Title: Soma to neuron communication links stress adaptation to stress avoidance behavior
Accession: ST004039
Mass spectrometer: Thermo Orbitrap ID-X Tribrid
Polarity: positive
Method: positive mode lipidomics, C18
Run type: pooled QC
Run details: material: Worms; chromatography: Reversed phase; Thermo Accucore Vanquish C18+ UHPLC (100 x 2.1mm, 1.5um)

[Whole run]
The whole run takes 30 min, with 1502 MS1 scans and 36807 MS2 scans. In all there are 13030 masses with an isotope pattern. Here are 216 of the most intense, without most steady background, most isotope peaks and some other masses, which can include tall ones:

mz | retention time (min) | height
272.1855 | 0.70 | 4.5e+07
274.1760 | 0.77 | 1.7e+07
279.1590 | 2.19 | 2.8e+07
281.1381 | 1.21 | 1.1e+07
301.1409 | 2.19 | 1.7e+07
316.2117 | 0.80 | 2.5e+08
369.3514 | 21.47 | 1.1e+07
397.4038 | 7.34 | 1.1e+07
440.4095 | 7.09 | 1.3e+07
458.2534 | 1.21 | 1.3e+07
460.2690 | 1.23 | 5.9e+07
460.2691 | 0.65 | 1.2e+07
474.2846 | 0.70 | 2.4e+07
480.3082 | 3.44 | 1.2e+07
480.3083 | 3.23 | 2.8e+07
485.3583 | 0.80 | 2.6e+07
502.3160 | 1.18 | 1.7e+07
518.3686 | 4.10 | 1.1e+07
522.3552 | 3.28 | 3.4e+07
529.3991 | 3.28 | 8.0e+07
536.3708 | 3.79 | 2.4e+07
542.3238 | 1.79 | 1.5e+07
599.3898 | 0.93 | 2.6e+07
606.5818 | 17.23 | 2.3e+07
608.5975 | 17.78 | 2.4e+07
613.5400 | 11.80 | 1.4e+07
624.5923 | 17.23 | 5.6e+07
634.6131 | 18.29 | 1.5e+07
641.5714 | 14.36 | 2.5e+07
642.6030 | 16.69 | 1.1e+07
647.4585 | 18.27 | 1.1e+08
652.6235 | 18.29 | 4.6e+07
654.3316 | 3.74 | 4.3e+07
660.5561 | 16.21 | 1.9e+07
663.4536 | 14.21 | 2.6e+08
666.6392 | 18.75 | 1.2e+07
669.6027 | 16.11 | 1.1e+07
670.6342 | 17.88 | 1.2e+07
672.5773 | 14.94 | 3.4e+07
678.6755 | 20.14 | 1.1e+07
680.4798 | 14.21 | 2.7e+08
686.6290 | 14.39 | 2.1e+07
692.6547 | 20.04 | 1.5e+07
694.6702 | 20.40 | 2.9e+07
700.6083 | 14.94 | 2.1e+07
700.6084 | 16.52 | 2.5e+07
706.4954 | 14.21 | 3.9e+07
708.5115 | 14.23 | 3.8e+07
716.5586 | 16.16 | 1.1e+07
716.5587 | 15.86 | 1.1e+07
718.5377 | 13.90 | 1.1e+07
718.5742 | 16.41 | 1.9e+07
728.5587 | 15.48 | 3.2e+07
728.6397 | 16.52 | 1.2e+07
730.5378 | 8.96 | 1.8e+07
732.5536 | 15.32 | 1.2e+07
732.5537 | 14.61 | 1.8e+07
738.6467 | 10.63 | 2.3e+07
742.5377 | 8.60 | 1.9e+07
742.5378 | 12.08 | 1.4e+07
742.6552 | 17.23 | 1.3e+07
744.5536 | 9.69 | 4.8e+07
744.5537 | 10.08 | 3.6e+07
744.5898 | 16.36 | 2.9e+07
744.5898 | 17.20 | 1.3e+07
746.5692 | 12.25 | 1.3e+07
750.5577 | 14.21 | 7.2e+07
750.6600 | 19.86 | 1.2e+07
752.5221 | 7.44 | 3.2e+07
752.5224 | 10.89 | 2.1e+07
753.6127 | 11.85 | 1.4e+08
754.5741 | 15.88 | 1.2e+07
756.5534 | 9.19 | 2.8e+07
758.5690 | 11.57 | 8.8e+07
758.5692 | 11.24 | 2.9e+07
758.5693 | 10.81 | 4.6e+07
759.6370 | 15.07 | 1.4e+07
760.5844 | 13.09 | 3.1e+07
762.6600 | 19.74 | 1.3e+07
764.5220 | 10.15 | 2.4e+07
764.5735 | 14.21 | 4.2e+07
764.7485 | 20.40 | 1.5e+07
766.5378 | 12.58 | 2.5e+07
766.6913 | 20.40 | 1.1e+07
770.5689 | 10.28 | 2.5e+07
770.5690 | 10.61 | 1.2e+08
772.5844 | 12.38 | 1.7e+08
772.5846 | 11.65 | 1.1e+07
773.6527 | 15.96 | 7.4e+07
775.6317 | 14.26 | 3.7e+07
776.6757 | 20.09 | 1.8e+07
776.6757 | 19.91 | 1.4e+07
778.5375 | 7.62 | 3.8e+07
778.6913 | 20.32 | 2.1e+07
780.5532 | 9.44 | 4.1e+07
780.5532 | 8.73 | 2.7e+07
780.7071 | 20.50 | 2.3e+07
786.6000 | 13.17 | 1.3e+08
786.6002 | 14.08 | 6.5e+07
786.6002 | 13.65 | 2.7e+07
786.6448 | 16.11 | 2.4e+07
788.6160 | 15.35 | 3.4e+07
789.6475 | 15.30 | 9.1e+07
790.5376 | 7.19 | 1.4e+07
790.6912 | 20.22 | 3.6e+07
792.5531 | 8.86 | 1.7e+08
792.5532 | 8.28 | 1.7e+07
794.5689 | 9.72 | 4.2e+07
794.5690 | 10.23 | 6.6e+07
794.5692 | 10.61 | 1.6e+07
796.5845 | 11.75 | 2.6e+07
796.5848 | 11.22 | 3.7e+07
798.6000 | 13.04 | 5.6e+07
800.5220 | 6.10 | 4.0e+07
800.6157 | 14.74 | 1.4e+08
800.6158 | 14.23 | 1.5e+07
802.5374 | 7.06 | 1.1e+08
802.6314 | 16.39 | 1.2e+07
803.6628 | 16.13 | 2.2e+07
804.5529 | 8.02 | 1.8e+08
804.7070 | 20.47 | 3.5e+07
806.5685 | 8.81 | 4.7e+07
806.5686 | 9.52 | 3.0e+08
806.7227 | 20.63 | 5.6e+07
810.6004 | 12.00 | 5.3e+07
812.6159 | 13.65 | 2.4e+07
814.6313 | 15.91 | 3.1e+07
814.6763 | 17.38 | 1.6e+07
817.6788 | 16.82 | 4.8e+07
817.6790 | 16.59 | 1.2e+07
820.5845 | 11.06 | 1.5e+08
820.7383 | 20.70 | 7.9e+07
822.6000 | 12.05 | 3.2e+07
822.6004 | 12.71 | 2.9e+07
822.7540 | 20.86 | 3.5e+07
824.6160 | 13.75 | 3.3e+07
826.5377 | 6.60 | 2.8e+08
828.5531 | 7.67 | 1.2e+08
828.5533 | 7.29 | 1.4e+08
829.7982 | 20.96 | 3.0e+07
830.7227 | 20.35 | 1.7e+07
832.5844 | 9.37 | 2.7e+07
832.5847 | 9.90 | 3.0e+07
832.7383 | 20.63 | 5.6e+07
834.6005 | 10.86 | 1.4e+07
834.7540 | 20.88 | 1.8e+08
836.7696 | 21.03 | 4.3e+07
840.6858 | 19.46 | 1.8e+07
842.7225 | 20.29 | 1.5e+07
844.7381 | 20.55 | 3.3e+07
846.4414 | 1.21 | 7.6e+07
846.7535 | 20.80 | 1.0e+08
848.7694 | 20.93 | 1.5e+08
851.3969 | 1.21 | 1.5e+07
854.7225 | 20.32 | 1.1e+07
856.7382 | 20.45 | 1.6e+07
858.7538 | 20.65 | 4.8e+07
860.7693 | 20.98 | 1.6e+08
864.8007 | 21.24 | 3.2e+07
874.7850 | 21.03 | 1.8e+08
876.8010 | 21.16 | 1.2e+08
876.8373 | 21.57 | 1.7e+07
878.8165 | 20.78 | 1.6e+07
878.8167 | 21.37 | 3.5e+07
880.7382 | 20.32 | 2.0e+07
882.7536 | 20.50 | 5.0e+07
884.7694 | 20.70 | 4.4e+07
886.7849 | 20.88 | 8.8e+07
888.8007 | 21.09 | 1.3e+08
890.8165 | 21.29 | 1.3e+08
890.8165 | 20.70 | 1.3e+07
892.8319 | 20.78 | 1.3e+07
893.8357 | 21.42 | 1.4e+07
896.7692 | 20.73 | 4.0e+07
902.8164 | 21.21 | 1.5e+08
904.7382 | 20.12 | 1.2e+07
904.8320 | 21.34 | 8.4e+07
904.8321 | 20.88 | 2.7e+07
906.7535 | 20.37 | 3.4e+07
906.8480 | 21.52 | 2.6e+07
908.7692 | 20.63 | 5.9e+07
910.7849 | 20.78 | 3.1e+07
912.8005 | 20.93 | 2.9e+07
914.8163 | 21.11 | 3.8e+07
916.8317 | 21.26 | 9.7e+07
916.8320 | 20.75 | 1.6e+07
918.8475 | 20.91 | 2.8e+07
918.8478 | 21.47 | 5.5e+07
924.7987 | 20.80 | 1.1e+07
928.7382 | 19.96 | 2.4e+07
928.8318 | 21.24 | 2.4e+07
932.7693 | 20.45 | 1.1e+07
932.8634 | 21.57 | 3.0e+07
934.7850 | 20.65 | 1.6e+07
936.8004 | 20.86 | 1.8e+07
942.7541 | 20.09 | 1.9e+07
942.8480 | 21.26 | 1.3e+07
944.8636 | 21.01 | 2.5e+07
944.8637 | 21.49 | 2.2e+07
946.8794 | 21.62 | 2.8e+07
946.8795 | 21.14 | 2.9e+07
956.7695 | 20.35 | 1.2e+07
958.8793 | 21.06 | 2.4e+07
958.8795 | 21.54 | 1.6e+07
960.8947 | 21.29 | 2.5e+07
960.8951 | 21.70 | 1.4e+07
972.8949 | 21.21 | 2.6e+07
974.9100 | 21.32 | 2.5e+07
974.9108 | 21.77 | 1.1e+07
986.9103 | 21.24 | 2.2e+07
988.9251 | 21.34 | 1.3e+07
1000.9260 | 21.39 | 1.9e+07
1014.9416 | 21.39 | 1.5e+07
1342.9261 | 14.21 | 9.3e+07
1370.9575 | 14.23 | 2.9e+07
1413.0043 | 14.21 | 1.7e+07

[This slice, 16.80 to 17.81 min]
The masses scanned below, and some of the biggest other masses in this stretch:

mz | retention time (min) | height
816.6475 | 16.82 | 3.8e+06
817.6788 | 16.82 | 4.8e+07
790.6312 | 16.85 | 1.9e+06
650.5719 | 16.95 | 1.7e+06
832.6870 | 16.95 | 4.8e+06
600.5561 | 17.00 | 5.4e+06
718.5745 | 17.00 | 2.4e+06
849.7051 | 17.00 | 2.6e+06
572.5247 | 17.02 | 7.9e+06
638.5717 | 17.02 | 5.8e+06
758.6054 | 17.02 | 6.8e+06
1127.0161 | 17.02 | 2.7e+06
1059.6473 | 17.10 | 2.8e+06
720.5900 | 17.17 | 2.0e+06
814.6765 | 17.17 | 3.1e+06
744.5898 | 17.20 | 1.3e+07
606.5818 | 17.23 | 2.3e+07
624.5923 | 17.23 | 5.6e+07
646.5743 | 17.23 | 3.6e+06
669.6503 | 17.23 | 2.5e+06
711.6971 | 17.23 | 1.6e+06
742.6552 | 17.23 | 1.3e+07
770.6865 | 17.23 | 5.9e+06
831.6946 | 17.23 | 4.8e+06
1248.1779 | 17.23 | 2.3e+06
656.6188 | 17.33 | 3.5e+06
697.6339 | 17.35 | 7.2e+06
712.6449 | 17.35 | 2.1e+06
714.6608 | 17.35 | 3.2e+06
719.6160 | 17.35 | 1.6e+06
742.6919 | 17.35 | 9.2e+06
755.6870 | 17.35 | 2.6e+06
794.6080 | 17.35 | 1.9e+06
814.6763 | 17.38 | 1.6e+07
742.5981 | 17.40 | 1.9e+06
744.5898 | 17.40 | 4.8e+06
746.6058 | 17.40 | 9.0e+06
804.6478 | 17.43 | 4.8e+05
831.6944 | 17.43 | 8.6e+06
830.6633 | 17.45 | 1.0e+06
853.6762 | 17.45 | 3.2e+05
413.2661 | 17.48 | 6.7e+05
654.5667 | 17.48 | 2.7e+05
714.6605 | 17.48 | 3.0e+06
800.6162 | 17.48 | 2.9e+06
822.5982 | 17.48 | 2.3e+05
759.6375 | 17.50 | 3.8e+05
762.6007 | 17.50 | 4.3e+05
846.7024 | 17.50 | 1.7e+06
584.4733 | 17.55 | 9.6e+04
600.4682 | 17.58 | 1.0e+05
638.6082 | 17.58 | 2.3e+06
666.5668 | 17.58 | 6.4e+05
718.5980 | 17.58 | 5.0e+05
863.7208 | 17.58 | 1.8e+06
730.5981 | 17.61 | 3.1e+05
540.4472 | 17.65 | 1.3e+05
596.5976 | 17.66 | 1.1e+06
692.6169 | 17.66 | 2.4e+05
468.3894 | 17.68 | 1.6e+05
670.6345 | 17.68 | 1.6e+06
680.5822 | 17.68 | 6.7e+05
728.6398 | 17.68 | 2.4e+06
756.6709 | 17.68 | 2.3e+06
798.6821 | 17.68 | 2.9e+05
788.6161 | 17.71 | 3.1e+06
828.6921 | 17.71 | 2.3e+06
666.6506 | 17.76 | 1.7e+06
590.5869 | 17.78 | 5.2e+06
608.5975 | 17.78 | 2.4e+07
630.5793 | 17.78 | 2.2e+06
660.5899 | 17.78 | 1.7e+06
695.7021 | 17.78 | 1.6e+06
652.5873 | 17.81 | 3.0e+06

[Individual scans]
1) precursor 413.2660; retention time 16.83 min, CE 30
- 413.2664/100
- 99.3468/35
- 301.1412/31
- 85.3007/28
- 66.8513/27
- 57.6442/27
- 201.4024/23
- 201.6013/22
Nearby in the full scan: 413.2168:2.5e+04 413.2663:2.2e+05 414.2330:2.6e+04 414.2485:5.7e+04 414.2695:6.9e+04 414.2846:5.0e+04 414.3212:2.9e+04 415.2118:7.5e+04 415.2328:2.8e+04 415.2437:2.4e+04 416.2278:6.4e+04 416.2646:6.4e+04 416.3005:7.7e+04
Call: The ion is C24H38NaO4+. A better scan would help confirm this. Much of the strong signal is not assigned to this ion.

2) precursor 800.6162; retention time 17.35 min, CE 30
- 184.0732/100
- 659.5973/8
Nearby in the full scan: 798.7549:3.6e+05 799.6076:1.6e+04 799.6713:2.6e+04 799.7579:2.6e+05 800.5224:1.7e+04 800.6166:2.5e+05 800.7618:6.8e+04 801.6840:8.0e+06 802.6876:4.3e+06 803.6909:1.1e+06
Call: The ion is C45H87NO8P+.
Annotated peaks: m/z 184.0732 C5H15NO4P+ | m/z 659.5973 C43H79O4+ loss of C2H8NO4P

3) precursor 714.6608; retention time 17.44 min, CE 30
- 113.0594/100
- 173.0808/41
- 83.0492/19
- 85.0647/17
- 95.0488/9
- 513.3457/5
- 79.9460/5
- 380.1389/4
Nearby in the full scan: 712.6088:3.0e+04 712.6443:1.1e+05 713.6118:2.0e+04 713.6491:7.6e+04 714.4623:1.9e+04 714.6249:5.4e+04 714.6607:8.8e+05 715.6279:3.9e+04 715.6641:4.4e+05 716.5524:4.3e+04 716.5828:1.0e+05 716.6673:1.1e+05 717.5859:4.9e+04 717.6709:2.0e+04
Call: C43H88NO6+ fits the precursor's mass; [M+NH4]+ of C43H84O6. Structure not assigned.
Annotated peaks: m/z 83.0492 C5H7O+ | m/z 85.0647 C5H9O+ | m/z 95.0488 C6H7O+ | m/z 113.0594 C6H9O2+ | m/z 173.0808 C8H13O4+

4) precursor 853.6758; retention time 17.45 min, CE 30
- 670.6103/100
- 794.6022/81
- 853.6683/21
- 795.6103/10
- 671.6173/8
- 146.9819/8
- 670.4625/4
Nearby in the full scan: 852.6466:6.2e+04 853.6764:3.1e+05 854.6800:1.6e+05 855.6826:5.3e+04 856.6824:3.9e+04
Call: [M+Na]+ of SM 42:1;O3, C47H95N2O7P.
Annotated peaks: m/z 146.9819 C2H5NaO4P+ | m/z 794.6022 C44H86NNaO7P+ loss of C3H9N | m/z 853.6683 precursor

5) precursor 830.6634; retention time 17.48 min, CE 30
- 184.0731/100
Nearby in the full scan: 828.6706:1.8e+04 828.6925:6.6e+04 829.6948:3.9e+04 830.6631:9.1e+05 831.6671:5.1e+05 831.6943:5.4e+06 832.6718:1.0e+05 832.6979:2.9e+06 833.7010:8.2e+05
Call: [M+H]+ of PC 39:1, C47H92NO8P.
Annotated peaks: m/z 184.0731 C5H15NO4P+

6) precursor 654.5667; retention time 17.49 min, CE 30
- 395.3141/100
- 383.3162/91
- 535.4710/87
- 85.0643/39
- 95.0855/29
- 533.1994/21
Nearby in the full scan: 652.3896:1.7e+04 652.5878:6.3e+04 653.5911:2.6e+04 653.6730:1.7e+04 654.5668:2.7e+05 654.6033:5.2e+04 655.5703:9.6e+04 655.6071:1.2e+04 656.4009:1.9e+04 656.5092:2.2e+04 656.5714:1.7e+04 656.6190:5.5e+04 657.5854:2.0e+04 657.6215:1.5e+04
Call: Ion C39H76NO6+, likely [M+NH4]+ of C39H72O6; structure open. Likely class: Glycerolipids.
Annotated peaks: m/z 85.0643 C5H9O+ | m/z 95.0855 C7H11+ | m/z 395.3141 C24H43O4+ | m/z 535.4710 C34H63O4+ loss of C5H13NO2

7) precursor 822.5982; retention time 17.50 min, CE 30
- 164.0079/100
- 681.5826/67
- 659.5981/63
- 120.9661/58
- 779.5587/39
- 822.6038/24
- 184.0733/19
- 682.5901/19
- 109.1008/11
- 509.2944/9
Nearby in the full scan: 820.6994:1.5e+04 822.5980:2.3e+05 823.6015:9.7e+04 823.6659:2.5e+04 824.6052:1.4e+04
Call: The ion is C45H86NNaO8P+. Likely class: Glycerophospholipids.
Annotated peaks: m/z 109.1008 C8H13+ | m/z 164.0079 C2H8NNaO4P+ | m/z 682.5901 C41H81NO4P+ loss of C4H5NaO4 | m/z 822.6038 precursor

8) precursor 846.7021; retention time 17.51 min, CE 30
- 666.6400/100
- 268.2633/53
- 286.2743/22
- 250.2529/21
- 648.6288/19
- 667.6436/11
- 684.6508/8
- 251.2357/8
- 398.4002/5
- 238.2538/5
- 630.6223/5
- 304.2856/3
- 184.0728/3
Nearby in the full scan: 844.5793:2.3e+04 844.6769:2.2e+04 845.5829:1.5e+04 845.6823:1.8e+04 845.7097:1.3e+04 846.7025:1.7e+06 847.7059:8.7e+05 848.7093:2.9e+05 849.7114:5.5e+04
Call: Ion C48H96NO10+, likely [M+H]+ of C48H95NO10; structure open.
Annotated peaks: m/z 250.2529 C17H32N+ | m/z 251.2357 C17H31O+ | m/z 268.2633 C17H34NO+ | m/z 286.2743 C17H36NO2+ | m/z 648.6288 C42H82NO3+ loss of C6H14O7 | m/z 666.6400 C42H84NO4+ loss of C6H12O6 | m/z 684.6508 C42H86NO5+ loss of C6H10O5

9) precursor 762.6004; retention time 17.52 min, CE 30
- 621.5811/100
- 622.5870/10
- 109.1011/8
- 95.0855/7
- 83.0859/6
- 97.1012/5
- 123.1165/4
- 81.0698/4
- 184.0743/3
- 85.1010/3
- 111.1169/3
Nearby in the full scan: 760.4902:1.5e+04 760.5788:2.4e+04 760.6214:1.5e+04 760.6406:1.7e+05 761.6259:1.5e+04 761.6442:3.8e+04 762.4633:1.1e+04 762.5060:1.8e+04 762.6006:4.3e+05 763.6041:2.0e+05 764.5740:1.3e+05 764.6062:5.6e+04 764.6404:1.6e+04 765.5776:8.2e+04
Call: PE 37:0, C42H84NO8P, [M+H]+; phosphatidylethanolamine by its class-specific fragments.
Annotated peaks: m/z 81.0698 C6H9+ | m/z 83.0859 C6H11+ | m/z 95.0855 C7H11+ | m/z 97.1012 C7H13+ | m/z 109.1011 C8H13+ | m/z 123.1165 C9H15+ | m/z 621.5811 C40H77O4+ loss of C2H8NO4P

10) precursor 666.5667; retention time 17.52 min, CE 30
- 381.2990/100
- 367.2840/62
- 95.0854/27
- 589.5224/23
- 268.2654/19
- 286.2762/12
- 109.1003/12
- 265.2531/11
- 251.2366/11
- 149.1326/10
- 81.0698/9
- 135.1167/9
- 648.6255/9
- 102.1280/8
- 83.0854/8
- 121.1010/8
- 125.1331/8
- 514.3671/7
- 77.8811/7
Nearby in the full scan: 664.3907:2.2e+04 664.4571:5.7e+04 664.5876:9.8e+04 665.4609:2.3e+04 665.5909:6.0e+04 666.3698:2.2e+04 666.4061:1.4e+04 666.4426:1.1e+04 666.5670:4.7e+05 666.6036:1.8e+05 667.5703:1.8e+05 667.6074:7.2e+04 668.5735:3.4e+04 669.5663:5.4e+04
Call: Ion C40H76NO6+, likely [M+NH4]+ of C40H72O6; structure open. Likely class: Glycerolipids.
Annotated peaks: m/z 81.0698 C6H9+ | m/z 83.0854 C6H11+ | m/z 95.0854 C7H11+ | m/z 109.1003 C8H13+ | m/z 121.1010 C9H13+ | m/z 125.1331 C9H17+ | m/z 135.1167 C10H15+ | m/z 149.1326 C11H17+ | m/z 251.2366 C17H31O+ | m/z 367.2840 C22H39O4+ | m/z 381.2990 C23H41O4+

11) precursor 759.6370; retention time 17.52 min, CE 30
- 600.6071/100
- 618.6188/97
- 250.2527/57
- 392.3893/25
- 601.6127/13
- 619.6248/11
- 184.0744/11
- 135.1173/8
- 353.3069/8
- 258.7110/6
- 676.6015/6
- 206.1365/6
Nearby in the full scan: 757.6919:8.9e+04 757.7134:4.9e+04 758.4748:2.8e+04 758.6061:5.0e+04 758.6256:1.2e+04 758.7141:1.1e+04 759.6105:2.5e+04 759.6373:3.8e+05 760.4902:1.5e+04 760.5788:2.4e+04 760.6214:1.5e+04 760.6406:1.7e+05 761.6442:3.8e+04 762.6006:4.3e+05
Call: The ion is C43H88N2O6P+. Likely class: Organic phosphoric acids and derivatives.
Annotated peaks: m/z 135.1173 C10H15+ | m/z 250.2527 C17H32N+ | m/z 600.6071 C41H78NO+ | m/z 618.6188 C41H80NO2+ loss of C2H8NO4P

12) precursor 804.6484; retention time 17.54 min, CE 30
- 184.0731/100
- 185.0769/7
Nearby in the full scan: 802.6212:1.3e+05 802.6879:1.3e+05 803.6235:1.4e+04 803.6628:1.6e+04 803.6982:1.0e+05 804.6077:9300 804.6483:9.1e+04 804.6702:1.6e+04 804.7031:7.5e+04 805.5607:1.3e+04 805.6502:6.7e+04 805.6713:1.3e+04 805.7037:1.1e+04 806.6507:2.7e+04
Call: Ion C45H91NO8P+, likely [M+H]+ of C45H90NO8P; structure open. Likely class: Glycerophospholipids.
Annotated peaks: m/z 184.0731 C5H15NO4P+

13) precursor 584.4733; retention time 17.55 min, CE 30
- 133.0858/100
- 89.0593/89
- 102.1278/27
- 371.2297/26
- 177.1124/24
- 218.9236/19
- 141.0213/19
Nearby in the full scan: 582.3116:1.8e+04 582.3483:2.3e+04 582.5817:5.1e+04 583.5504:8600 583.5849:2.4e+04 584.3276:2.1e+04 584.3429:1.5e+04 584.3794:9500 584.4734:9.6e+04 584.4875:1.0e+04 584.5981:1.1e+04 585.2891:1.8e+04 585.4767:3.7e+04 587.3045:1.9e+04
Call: The ion is C30H66NO9+. Likely class: Organooxygen compounds.
Annotated peaks: m/z 89.0593 C4H9O2+ | m/z 133.0858 C6H13O3+ | m/z 177.1124 C8H17O4+

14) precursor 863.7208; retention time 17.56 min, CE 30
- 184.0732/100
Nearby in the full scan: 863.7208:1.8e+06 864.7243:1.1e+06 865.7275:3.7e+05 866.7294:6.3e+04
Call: The ion is C48H100N2O8P+.
Annotated peaks: m/z 184.0732 C5H15NO4P+

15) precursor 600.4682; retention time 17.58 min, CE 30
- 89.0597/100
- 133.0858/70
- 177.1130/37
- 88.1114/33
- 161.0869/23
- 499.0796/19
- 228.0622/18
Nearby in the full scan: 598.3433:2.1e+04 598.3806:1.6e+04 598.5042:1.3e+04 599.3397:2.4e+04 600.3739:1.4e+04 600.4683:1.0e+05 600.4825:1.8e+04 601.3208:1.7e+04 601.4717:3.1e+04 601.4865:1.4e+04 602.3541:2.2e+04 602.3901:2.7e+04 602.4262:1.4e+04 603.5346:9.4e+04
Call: The ion is C30H66NO10+.
Annotated peaks: m/z 89.0597 C4H9O2+ | m/z 133.0858 C6H13O3+

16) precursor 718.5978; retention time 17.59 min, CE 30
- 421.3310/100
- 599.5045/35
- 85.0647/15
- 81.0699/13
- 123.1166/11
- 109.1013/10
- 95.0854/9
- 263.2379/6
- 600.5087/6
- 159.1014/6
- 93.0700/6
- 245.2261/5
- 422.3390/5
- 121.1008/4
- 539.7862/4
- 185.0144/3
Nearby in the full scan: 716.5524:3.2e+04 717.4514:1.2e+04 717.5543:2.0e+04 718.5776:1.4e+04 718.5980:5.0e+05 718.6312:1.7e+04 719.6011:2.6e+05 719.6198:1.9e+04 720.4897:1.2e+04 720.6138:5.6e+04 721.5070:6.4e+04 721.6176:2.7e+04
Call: The ion is C44H80NO6+. Likely class: Glycerolipids.
Annotated peaks: m/z 81.0699 C6H9+ | m/z 85.0647 C5H9O+ | m/z 93.0700 C7H9+ | m/z 95.0854 C7H11+ | m/z 109.1013 C8H13+ | m/z 121.1008 C9H13+ | m/z 123.1166 C9H15+ | m/z 159.1014 C8H15O3+ | m/z 245.2261 C18H29+ | m/z 421.3310 C26H45O4+ | m/z 599.5045 C42H65NO+•

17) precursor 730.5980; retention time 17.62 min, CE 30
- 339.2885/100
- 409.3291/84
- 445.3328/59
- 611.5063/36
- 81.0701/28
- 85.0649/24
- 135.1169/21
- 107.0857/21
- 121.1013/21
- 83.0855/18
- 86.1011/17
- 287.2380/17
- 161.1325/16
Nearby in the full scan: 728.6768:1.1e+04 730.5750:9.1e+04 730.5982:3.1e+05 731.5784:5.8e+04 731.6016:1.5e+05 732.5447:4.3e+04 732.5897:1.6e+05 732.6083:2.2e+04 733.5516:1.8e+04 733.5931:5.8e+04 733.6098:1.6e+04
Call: The ion is C45H80NO6+. Likely class: Glycerolipids.
Annotated peaks: m/z 81.0701 C6H9+ | m/z 83.0855 C6H11+ | m/z 85.0649 C5H9O+ | m/z 107.0857 C8H11+ | m/z 121.1013 C9H13+ | m/z 135.1169 C10H15+ | m/z 161.1325 C12H17+ | m/z 339.2885 C21H39O3+ | m/z 611.5063 C43H65NO+•

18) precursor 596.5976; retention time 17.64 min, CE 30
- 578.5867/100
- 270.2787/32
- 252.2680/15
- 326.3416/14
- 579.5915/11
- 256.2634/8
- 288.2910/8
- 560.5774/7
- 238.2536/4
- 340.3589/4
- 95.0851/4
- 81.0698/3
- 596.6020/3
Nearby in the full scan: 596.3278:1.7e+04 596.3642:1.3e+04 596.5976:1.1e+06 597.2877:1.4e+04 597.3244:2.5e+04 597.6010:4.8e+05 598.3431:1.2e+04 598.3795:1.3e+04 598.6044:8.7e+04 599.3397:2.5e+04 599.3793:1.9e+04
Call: Ion C38H78NO3+, likely [M+H]+ of C38H77NO3; structure open.
Annotated peaks: m/z 252.2680 C17H34N+ | m/z 256.2634 C16H34NO+ | m/z 270.2787 C17H36NO+ | m/z 326.3416 C21H44NO+ | m/z 578.5867 C38H76NO2+ loss of H2O | m/z 596.6020 precursor

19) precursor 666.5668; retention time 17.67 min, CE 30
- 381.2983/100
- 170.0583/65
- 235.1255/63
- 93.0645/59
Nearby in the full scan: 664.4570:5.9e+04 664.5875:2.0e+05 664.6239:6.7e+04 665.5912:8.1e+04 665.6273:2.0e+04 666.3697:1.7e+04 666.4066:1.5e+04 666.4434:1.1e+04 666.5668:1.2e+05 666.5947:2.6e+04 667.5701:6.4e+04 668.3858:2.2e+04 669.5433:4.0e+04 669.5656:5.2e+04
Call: The ion is C40H76NO6+. A better scan would help confirm this.

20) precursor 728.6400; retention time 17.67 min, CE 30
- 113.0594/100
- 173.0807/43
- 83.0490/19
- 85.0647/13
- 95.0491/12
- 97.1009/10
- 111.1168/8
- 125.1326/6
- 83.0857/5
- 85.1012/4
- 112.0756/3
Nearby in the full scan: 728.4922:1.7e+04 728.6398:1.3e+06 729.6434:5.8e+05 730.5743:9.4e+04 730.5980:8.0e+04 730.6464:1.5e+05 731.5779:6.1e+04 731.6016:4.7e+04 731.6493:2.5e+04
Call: Tentative composition C43H86NO7+.
Annotated peaks: m/z 83.0490 C5H7O+ | m/z 83.0857 C6H11+ | m/z 85.0647 C5H9O+ | m/z 85.1012 C6H13+ | m/z 95.0491 C6H7O+ | m/z 97.1009 C7H13+ | m/z 111.1168 C8H15+ | m/z 113.0594 C6H9O2+ | m/z 125.1326 C9H17+ | m/z 173.0807 C8H13O4+

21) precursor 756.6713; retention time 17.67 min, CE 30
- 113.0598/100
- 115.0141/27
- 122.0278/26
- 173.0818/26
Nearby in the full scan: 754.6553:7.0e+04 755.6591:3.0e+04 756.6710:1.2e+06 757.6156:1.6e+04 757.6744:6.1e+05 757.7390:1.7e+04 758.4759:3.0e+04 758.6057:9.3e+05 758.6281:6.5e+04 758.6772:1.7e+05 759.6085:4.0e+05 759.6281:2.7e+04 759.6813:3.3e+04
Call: Tentative composition C45H90NO7+. A better scan would help confirm this.
Annotated peaks: m/z 113.0598 C6H9O2+

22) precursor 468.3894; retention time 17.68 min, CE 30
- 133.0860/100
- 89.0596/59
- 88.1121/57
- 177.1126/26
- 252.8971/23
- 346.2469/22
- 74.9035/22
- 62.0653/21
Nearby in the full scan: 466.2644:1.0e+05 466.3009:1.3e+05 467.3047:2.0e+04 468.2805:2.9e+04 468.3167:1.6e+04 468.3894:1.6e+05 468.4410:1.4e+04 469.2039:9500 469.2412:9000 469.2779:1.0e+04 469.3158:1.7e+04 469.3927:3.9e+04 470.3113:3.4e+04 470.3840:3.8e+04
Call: Tentative composition C24H54NO7+.

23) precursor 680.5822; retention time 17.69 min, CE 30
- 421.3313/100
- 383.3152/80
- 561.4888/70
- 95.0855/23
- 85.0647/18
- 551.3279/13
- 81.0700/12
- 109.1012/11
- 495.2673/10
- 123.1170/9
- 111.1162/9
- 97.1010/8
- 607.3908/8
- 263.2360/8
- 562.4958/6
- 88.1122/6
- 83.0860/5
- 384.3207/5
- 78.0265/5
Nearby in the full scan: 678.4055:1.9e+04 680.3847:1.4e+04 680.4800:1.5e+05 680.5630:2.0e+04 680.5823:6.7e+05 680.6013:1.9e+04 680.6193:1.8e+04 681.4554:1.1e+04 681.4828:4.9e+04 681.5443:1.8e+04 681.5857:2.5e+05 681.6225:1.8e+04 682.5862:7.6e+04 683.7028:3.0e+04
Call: The ion is C41H78NO6+. Likely class: Glycerolipids.
Annotated peaks: m/z 81.0700 C6H9+ | m/z 83.0860 C6H11+ | m/z 85.0647 C5H9O+ | m/z 95.0855 C7H11+ | m/z 97.1010 C7H13+ | m/z 109.1012 C8H13+ | m/z 111.1162 C8H15+ | m/z 123.1170 C9H15+ | m/z 263.2360 C18H31O+ | m/z 383.3152 C23H43O4+ | m/z 421.3313 C26H45O4+ | m/z 561.4888 C39H63NO+• | m/z 562.4958 C39H64NO+

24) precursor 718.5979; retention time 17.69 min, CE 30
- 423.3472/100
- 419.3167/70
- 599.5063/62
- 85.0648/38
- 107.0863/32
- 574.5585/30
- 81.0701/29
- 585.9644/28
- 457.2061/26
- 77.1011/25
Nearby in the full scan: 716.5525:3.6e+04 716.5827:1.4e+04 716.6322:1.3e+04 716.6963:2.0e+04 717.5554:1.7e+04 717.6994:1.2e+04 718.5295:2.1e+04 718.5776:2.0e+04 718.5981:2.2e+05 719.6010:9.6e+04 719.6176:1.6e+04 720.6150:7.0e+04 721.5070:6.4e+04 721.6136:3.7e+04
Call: Tentative composition C44H80NO6+.
Annotated peaks: m/z 81.0701 C6H9+ | m/z 85.0648 C5H9O+ | m/z 107.0863 C8H11+ | m/z 423.3472 C26H47O4+ | m/z 599.5063 C42H65NO+•

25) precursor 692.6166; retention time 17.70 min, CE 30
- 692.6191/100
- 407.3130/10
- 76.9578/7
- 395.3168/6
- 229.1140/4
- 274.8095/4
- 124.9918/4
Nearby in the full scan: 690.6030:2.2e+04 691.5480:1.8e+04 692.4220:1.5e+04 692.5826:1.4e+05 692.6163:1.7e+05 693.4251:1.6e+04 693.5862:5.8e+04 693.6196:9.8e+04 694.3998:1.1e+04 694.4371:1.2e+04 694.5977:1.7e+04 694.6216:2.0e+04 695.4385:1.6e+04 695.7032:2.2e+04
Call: The ion is C41H83NNaO5+. Another ion of the same compound would help confirm this.

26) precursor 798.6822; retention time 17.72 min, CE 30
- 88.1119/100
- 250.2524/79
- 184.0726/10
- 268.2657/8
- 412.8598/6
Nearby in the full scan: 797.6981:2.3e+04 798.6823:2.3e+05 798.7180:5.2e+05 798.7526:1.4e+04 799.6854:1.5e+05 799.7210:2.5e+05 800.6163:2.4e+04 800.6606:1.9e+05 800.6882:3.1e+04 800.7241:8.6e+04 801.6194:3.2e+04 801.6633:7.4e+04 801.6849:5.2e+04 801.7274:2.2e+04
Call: Ion C47H92NO8+, likely [M+H]+ of C47H91NO8; structure open.
Annotated peaks: m/z 88.1119 C5H14N+ | m/z 250.2524 C17H32N+

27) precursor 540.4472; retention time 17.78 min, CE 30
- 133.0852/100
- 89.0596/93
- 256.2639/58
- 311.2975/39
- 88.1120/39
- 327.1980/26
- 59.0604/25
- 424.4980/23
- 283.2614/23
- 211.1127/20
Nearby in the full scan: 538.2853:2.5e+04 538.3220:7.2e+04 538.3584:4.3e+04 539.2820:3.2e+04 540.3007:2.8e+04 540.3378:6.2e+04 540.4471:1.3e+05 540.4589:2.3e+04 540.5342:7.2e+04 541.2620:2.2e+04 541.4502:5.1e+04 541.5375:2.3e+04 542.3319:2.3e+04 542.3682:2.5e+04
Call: The ion is C28H62NO8+. Likely class: Organooxygen compounds.
Annotated peaks: m/z 256.2639 C16H34NO+

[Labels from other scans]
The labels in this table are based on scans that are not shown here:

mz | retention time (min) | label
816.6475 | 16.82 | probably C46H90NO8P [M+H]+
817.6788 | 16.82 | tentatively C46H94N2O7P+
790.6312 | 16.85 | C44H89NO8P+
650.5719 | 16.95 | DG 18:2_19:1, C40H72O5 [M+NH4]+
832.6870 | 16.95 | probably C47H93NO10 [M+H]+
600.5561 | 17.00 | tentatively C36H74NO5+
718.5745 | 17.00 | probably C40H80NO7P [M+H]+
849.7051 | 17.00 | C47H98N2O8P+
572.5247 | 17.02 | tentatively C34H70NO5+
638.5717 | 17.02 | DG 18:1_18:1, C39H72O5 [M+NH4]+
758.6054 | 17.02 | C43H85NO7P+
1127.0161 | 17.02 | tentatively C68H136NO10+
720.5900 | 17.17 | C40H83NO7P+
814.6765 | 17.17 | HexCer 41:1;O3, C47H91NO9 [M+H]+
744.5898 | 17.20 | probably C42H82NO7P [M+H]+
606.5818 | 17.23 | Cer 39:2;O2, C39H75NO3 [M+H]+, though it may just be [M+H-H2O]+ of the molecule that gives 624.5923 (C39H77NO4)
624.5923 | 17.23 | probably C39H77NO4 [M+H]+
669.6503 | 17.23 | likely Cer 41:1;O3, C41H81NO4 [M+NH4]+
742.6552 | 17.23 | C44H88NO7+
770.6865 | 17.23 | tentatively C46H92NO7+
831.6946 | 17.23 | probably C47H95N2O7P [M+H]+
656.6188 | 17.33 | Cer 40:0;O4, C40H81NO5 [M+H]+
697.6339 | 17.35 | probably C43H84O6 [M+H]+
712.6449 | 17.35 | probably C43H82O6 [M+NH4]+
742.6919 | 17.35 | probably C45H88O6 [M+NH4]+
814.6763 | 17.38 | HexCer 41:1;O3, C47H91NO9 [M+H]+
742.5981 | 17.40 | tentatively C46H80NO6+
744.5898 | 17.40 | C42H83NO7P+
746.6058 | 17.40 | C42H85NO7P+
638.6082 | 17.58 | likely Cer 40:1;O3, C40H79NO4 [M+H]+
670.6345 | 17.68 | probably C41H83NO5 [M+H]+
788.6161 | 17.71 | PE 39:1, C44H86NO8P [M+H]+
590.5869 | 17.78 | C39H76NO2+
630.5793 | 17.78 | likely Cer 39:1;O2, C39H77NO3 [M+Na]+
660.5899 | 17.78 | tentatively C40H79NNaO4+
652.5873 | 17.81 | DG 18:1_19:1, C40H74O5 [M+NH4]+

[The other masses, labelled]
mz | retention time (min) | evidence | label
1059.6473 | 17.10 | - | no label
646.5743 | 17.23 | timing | probably [M+Na]+ of the molecule that gives 624.5923 (C39H77NO4)
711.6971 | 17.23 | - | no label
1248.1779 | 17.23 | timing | probably [2M+H]+ of the molecule that gives 624.5923 (C39H77NO4)
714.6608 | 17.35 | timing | probably [M+NH4]+ of the molecule that gives 697.6339 (C43H84O6)
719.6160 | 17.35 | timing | probably [M+Na]+ of the molecule that gives 697.6339 (C43H84O6)
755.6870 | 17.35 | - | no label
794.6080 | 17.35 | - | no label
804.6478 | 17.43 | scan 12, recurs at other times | probably C45H90NO8P [M+H]+ (perhaps background, or a peak's tail)
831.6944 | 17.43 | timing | probably [M+H]+ of the molecule that gives 853.6762 (SM 42:1;O3)
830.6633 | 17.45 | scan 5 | PC 39:1, C47H92NO8P [M+H]+
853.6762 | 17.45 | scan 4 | SM 42:1;O3, C47H95N2O7P [M+Na]+
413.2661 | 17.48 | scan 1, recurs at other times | probably C24H38NaO4+ (the spectrum may be mixed) (perhaps background, or a peak's tail)
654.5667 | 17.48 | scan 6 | probably C39H72O6 [M+NH4]+
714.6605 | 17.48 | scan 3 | probably C43H84O6 [M+NH4]+
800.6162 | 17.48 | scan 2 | C45H87NO8P+
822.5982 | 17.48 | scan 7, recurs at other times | C45H86NNaO8P+ (perhaps background, or a peak's tail)
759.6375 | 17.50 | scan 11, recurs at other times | C43H88N2O6P+ (perhaps background, or a peak's tail)
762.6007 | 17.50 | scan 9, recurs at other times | PE 37:0, C42H84NO8P [M+H]+ (perhaps background, or a peak's tail)
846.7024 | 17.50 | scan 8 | probably C48H95NO10 [M+H]+
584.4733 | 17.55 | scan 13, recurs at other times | C30H66NO9+ (perhaps background, or a peak's tail)
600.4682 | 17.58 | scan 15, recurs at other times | C30H66NO10+ (perhaps background, or a peak's tail)
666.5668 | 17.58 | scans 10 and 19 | probably C40H72O6 [M+NH4]+
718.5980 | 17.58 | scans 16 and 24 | C44H80NO6+
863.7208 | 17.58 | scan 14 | C48H100N2O8P+
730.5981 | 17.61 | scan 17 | C45H80NO6+
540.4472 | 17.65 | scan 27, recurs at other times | C28H62NO8+ (perhaps background, or a peak's tail)
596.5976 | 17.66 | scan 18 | probably C38H77NO3 [M+H]+
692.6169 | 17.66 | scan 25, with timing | probably [M+Na]+ of the molecule that gives 670.6345 (C41H83NO5)
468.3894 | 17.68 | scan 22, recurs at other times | tentatively C24H54NO7+ (perhaps background, or a peak's tail)
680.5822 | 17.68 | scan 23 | C41H78NO6+
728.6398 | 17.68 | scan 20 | tentatively C43H86NO7+
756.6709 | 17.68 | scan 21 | tentatively C45H90NO7+
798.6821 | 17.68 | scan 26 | probably C47H91NO8 [M+H]+
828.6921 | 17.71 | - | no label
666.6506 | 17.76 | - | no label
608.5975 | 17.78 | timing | probably [M+H]+ of the molecule that gives 630.5793 (likely Cer 39:1;O2)
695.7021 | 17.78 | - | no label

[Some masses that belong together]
- At 17.23 min, 3 masses probably come from one molecule, C39H77NO4: 624.5923 [M+H]+, 646.5743 [M+Na]+ and 1248.1779 [2M+H]+.
- At 17.35 min, 3 masses probably come from one molecule, C43H84O6: 697.6339 [M+H]+, 719.6160 [M+Na]+ and 714.6608 [M+NH4]+.
- At 17.45 min, 2 masses probably come from one molecule, SM 42:1;O3 (C47H95N2O7P): 853.6762 [M+Na]+ and 831.6944 [M+H]+.
- At 17.68 min, 2 masses probably come from one molecule, C41H83NO5: 670.6345 [M+H]+ and 692.6169 [M+Na]+.
- At 17.78 min, 2 masses probably come from one molecule, likely Cer 39:1;O2 (C39H77NO3): 630.5793 [M+Na]+ and 608.5975 [M+H]+.